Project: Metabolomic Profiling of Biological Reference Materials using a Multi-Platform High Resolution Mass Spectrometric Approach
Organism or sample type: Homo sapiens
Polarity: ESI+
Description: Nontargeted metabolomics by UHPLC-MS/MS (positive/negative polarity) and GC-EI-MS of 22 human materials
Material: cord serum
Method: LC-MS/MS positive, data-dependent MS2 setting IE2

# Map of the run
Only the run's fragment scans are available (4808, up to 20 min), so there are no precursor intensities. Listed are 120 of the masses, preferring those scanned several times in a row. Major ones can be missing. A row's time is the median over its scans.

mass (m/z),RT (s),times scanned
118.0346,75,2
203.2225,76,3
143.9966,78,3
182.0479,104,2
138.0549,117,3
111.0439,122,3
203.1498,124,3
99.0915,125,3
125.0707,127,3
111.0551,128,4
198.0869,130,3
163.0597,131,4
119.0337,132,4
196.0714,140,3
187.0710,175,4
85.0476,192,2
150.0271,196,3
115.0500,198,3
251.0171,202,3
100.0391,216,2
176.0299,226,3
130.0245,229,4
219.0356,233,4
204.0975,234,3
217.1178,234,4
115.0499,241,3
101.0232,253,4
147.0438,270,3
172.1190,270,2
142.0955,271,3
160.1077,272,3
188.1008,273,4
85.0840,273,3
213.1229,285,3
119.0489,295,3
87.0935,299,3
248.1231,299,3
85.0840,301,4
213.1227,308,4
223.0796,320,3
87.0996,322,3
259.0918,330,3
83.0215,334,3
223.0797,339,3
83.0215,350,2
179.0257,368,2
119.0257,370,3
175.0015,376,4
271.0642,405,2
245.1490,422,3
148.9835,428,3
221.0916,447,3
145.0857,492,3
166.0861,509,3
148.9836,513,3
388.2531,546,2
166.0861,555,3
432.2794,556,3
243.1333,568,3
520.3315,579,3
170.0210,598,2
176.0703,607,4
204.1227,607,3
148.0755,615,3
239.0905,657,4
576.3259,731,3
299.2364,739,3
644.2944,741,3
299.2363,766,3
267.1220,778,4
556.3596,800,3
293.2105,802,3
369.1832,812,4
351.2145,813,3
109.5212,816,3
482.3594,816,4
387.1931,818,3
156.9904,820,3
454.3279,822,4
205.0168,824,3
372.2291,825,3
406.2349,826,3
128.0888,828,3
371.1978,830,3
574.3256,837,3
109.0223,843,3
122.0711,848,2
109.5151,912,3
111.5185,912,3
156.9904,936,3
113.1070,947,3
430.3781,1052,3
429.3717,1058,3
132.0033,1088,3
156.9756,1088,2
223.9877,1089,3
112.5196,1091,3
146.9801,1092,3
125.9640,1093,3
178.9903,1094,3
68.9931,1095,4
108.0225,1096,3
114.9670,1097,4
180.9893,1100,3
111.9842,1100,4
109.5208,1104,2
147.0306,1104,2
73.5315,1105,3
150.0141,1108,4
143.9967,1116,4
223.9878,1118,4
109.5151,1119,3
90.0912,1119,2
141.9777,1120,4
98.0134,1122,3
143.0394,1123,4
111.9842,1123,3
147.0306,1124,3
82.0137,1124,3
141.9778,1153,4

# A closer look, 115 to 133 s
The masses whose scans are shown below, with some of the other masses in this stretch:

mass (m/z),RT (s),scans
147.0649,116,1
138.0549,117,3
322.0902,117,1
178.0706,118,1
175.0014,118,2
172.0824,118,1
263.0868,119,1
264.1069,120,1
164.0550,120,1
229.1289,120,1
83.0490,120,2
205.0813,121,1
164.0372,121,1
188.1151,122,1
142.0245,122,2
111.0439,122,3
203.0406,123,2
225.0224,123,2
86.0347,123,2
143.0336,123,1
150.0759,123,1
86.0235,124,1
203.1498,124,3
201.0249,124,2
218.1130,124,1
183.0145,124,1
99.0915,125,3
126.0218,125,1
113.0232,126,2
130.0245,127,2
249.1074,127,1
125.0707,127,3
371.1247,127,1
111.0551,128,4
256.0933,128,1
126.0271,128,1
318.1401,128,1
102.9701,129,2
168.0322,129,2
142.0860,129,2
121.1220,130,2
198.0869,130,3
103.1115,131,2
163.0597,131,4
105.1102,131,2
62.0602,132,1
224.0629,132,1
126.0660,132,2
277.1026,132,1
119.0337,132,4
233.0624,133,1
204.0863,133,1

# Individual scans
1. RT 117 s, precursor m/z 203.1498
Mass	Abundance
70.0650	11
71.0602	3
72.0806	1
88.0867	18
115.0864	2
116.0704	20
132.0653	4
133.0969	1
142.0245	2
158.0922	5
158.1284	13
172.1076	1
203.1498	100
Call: Tentatively Symmetric dimethylarginine, CN=C(NC)NCCCC(N)C(=O)O (C8H18N4O2, [M+H]+). Class: Carboxylic acids and derivatives.
Ranked candidates for C8H18N4O2 [M+H]+: Symmetric dimethylarginine, CN=C(NC)NCCCC(N)C(=O)O (53%); N,N-dimethylarginine, [H]N=C(NCCCC(N)C(=O)O)N(C)C (12%); not listed (35%)
Annotated peaks: 70.0650 C4H8N+; 71.0602 C3H7N2+; 72.0806 C4H10N+; 88.0867 C3H10N3+; 115.0864 C5H11N2O+ (C3H8N2O lost); 116.0704 C5H10NO2+ (C3H9N3 lost); 133.0969 C5H13N2O2+ (C3H6N2 lost); 158.0922 C6H12N3O2+ (C2H7N lost); 158.1284 C7H16N3O+ (CH3NO lost); 172.1076 C7H14N3O2+ (CH5N lost); 203.1498 C8H19N4O2+ precursor

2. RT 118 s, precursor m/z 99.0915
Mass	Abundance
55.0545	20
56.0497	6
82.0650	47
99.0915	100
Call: Ion formula C5H11N2+; adduct and structure open. Class: Organonitrogen compounds.
Ranked candidates for C5H10N2 [M+H]+: 5-aminopentanenitrile, N#CCCCCN (44%); not listed (56%)
Annotated peaks: 55.0545 C4H7+ (CH4N2 lost); 56.0497 C3H6N+ (C2H5N lost); 82.0650 C5H8N+ (NH3 lost); 99.0915 C5H11N2+ precursor

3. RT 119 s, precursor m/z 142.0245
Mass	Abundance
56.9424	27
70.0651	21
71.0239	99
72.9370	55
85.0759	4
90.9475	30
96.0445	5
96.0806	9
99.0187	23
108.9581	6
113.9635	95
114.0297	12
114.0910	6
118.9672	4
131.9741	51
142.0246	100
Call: Reads as inorganic or metal-containing ion.

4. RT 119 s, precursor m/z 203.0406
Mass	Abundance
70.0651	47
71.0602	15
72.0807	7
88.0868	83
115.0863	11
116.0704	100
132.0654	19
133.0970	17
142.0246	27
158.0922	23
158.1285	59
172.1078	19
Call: Ion formula probably C5H7N4O5+. This ion alone may not settle the call.

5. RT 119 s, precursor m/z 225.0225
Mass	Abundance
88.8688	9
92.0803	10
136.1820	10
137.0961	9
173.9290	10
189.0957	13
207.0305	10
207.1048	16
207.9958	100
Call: Mass differences fit NH3 to 207.9958. Candidate ion formulas, none certain: C5H6N4NaO5+ 0.14. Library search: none.

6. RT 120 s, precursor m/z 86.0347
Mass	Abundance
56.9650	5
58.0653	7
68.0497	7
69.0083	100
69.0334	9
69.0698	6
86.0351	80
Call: C2H4N3O+; most likely C2H3N3O as [M+H]+. No structure assigned.
Ranked candidates for C2H3N3O [M+H]+: N=c1cn[nH]o1 (17%); cyanourea, N#CNC(N)=O (3%); not listed (80%)
Annotated peaks: 69.0083 C2HN2O+ (NH3 lost); 86.0351 C2H4N3O+ precursor

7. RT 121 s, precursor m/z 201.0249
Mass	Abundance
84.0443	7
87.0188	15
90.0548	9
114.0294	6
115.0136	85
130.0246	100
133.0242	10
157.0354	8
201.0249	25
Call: C5H5N4O5+; most likely C5H4N4O5 as [M+H]+. No structure assigned.
Annotated peaks: 87.0188 C2H3N2O2+; 114.0294 C3H4N3O2+ (C2HNO3 lost); 115.0136 C3H3N2O3+ (C2H2N2O2 lost); 130.0246 C3H4N3O3+ (C2HNO2 lost); 133.0242 C3H5N2O4+ (C2N2O lost); 157.0354 C4H5N4O3+ (CO2 lost); 201.0249 C5H5N4O5+ precursor

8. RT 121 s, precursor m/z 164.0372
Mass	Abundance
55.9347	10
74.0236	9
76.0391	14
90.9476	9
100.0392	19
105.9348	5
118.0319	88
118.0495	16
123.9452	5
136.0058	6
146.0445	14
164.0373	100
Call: C5H10NO3S+; most likely C5H9NO3S as [M+H]+. No structure assigned.
Ranked candidates for C5H9NO3S [M+H]+: 1-oxo-1,4-thiazinane-3-carboxylic acid, O=C(O)C1C[S+]([O-])CCN1 (17%); Tiopronin, CC(S)C(=O)NCC(=O)O (16%); not listed (67%)
Annotated peaks: 74.0236 C2H4NO2+ (C3H6OS lost); 76.0391 C2H6NO2+ (C3H4OS lost); 100.0392 C4H6NO2+ (CH4OS lost); 118.0319 C4H8NOS+ (CH2O2 lost); 118.0495 C4H8NO3+ (CH2S lost); 136.0058 C3H6NO3S+ (C2H4 lost); 164.0373 C5H10NO3S+ precursor

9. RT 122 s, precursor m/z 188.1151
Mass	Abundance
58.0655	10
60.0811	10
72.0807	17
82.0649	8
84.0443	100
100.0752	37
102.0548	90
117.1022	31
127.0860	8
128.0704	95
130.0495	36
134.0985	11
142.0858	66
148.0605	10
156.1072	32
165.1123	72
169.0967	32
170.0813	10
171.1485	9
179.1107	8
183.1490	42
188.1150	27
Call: Fragments with one fitting formula: 142.0858 C7H12NO2+, 130.0495 C5H8NO3+, 128.0704 C6H10NO2+, 117.1022 C5H13N2O+, 82.0649 C5H8N+, 72.0807 C4H10N+, 60.0811 C3H10N+, 58.0655 C3H8N+. No formula scored well. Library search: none.

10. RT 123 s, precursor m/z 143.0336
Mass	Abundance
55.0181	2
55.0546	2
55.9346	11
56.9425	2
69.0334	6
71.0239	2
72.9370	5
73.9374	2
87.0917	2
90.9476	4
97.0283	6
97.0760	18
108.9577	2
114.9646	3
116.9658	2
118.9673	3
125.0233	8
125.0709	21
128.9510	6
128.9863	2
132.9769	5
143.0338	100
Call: C6H7O4+; most likely C6H6O4 as [M+H]+. No structure assigned.

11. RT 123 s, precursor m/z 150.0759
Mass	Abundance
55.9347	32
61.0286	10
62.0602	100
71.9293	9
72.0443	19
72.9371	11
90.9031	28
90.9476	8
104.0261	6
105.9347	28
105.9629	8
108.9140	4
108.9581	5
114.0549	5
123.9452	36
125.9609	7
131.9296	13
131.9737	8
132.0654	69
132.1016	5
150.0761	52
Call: C5H12NO4+; most likely C5H11NO4 as [M+H]+. No structure assigned.
Ranked candidates for C5H11NO4 [M+H]+: 4-amino-4-deoxy-arabinopyranose, NC1COC(O)C(O)C1O (25%); 2-hydroxyethyl N-(2-hydroxyethyl)carbamate, O=C(NCCO)OCCO (3%); 2,3-dihydroxy-N-(2-hydroxyethyl)propanamide, O=C(NCCO)C(O)CO (in silico) (3%); not listed (69%)
Annotated peaks: 61.0286 C2H5O2+ (C3H7NO2 lost); 62.0602 C2H8NO+ (C3H4O3 lost); 72.0443 C3H6NO+ (C2H6O3 lost); 114.0549 C5H8NO2+ (2 H2O lost); 132.0654 C5H10NO3+ (H2O lost); 150.0761 C5H12NO4+ precursor

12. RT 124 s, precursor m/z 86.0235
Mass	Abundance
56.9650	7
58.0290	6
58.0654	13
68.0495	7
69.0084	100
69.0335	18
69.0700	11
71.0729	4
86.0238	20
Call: Ion formula C3H4NO2+; adduct and structure open. This ion alone may not settle the call.

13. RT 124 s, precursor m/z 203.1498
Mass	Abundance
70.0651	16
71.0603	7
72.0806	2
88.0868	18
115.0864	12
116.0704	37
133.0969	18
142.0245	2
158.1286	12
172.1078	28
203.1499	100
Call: Best structure, with high confidence: Symmetric dimethylarginine, CN=C(NC)NCCCC(N)C(=O)O (C8H18N4O2, [M+H]+). Class: Carboxylic acids and derivatives.
Ranked candidates for C8H18N4O2 [M+H]+: Symmetric dimethylarginine, CN=C(NC)NCCCC(N)C(=O)O (95%); not listed (5%)
Annotated peaks: 70.0651 C4H8N+; 71.0603 C3H7N2+; 72.0806 C4H10N+; 88.0868 C3H10N3+; 115.0864 C5H11N2O+ (C3H8N2O lost); 116.0704 C5H10NO2+ (C3H9N3 lost); 133.0969 C5H13N2O2+ (C3H6N2 lost); 158.1286 C7H16N3O+ (CH3NO lost); 172.1078 C7H14N3O2+ (CH5N lost); 203.1499 C8H19N4O2+ precursor

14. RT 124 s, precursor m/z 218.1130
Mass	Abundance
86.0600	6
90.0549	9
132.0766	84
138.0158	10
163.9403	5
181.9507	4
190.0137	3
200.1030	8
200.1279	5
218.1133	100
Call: C8H16N3O4+; most likely C8H15N3O4 as [M+H]+. No structure assigned.
Ranked candidates for C8H15N3O4 [M+H]+: [2-[carbamimidoyl(methyl)amino]acetyl] 3-hydroxybutanoate, CC(O)CC(=O)OC(=O)CN(C)C(=N)N (13%); not listed (87%)
Annotated peaks: 86.0600 C4H8NO+; 90.0549 C3H8NO2+; 132.0766 C4H10N3O2+ (C4H6O2 lost); 200.1030 C8H14N3O3+ (H2O lost); 218.1133 C8H16N3O4+ precursor

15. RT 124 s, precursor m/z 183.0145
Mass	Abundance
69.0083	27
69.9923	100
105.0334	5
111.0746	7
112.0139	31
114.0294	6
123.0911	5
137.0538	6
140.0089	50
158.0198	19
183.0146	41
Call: Ion formula probably C5H3N4O4+. This ion alone may not settle the call.
Annotated peaks: 69.0083 C2HN2O+; 69.9923 C2NO2+; 112.0139 C3H2N3O2+ (C2HNO2 lost); 140.0089 C4H2N3O3+ (HNCO lost); 183.0146 C5H3N4O4+ precursor

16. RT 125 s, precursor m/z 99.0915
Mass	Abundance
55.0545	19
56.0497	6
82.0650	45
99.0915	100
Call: Ion formula C5H11N2+; adduct and structure open. Class: Organonitrogen compounds.
Ranked candidates for C5H10N2 [M+H]+: 5-aminopentanenitrile, N#CCCCCN (44%); not listed (56%)
Annotated peaks: 55.0545 C4H7+ (CH4N2 lost); 56.0497 C3H6N+ (C2H5N lost); 82.0650 C5H8N+ (NH3 lost); 99.0915 C5H11N2+ precursor

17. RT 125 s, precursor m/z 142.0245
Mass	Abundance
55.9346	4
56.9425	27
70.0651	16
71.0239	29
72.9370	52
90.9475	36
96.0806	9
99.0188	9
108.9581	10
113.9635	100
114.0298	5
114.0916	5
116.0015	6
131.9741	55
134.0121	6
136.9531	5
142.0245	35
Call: Reads as inorganic or metal-containing ion.

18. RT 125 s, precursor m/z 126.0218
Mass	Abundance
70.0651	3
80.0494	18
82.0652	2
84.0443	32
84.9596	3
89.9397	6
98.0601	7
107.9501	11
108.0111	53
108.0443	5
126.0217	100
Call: [M+H]+ of C2H7NO3S; probably Taurine, NCCS(=O)(=O)O or a near isomer.

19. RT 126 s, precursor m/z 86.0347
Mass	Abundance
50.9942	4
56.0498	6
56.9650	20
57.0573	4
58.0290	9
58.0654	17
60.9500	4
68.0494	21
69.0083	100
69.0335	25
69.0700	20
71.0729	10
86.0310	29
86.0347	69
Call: C2H4N3O+; most likely C2H3N3O as [M+H]+. No structure assigned.

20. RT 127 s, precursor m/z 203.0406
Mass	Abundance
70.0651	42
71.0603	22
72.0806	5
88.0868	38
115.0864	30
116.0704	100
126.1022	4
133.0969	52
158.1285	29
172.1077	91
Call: Ion formula probably C5H7N4O5+. This ion alone may not settle the call. Some main peaks are unassigned, so the spectrum may be mixed.

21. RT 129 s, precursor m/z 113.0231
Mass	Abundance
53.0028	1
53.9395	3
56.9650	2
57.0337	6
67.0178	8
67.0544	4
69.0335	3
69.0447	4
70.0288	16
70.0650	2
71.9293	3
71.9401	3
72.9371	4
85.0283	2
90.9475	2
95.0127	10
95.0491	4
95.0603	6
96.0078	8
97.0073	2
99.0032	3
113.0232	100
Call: Mass differences fit H2O to 95.0127, CO to 85.0283, CO2 to 69.0335, CH2O2 to 67.0178. Fragments with one fitting formula: 95.0127 C5H3O2+, 85.0283 C4H5O2+, 69.0335 C4H5O+, 67.0178 C4H3O+, 57.0337 C3H5O+. No formula scored well. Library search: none.

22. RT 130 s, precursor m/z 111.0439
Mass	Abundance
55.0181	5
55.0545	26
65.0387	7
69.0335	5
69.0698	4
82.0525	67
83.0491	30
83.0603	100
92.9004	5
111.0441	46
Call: Ion formula probably C6H7O2+.

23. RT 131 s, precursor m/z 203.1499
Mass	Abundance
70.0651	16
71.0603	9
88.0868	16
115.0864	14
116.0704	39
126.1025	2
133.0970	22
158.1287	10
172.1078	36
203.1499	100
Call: Best structure, with high confidence: Symmetric dimethylarginine, CN=C(NC)NCCCC(N)C(=O)O (C8H18N4O2, [M+H]+). Class: Carboxylic acids and derivatives.
Ranked candidates for C8H18N4O2 [M+H]+: Symmetric dimethylarginine, CN=C(NC)NCCCC(N)C(=O)O (95%); not listed (5%)
Annotated peaks: 70.0651 C4H8N+; 71.0603 C3H7N2+; 88.0868 C3H10N3+; 115.0864 C5H11N2O+ (C3H8N2O lost); 116.0704 C5H10NO2+ (C3H9N3 lost); 126.1025 C6H12N3+ (C2H7NO2 lost); 133.0970 C5H13N2O2+ (C3H6N2 lost); 158.1287 C7H16N3O+ (CH3NO lost); 172.1078 C7H14N3O2+ (CH5N lost); 203.1499 C8H19N4O2+ precursor

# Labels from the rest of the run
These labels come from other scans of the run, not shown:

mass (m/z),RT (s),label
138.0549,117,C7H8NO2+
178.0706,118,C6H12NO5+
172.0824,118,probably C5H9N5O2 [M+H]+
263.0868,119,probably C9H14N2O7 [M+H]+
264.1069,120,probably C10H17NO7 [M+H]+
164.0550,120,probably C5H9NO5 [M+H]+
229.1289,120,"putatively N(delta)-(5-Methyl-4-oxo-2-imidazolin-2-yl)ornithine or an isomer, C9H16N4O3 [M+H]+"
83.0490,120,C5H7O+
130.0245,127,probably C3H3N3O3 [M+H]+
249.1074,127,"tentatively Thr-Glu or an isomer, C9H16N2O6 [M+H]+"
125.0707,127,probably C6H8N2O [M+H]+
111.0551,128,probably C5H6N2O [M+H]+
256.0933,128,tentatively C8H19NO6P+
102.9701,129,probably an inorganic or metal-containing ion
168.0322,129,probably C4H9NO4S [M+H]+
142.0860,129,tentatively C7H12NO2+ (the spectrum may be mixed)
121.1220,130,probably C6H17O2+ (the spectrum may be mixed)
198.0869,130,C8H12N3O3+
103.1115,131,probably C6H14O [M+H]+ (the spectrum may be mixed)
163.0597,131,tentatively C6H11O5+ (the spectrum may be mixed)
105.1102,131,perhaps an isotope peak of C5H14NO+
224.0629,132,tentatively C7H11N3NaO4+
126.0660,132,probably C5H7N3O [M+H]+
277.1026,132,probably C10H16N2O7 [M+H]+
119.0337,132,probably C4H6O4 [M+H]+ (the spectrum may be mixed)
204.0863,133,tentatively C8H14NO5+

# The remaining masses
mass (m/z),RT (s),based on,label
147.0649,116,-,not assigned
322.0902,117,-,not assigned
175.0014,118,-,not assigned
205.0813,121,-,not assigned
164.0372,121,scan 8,probably C5H9NO3S [M+H]+
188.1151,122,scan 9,not assigned
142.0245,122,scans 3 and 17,probably an inorganic or metal-containing ion
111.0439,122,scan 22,tentatively C6H7O2+
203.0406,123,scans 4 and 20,tentatively C5H7N4O5+
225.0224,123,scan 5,not assigned
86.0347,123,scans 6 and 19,probably C2H3N3O [M+H]+
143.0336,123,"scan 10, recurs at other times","probably C6H6O4 [M+H]+ (perhaps background, or a peak's tail)"
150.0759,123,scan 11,probably C5H11NO4 [M+H]+
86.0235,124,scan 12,probably C3H4NO2+
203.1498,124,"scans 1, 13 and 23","Symmetric dimethylarginine, C8H18N4O2 [M+H]+"
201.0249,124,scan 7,probably C5H4N4O5 [M+H]+
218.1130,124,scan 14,probably C8H15N3O4 [M+H]+
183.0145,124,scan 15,tentatively C5H3N4O4+
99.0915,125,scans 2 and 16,C5H11N2+
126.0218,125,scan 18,"likely Taurine or an isomer, C2H7NO3S [M+H]+"
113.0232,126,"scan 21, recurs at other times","not assigned (perhaps background, or a peak's tail)"
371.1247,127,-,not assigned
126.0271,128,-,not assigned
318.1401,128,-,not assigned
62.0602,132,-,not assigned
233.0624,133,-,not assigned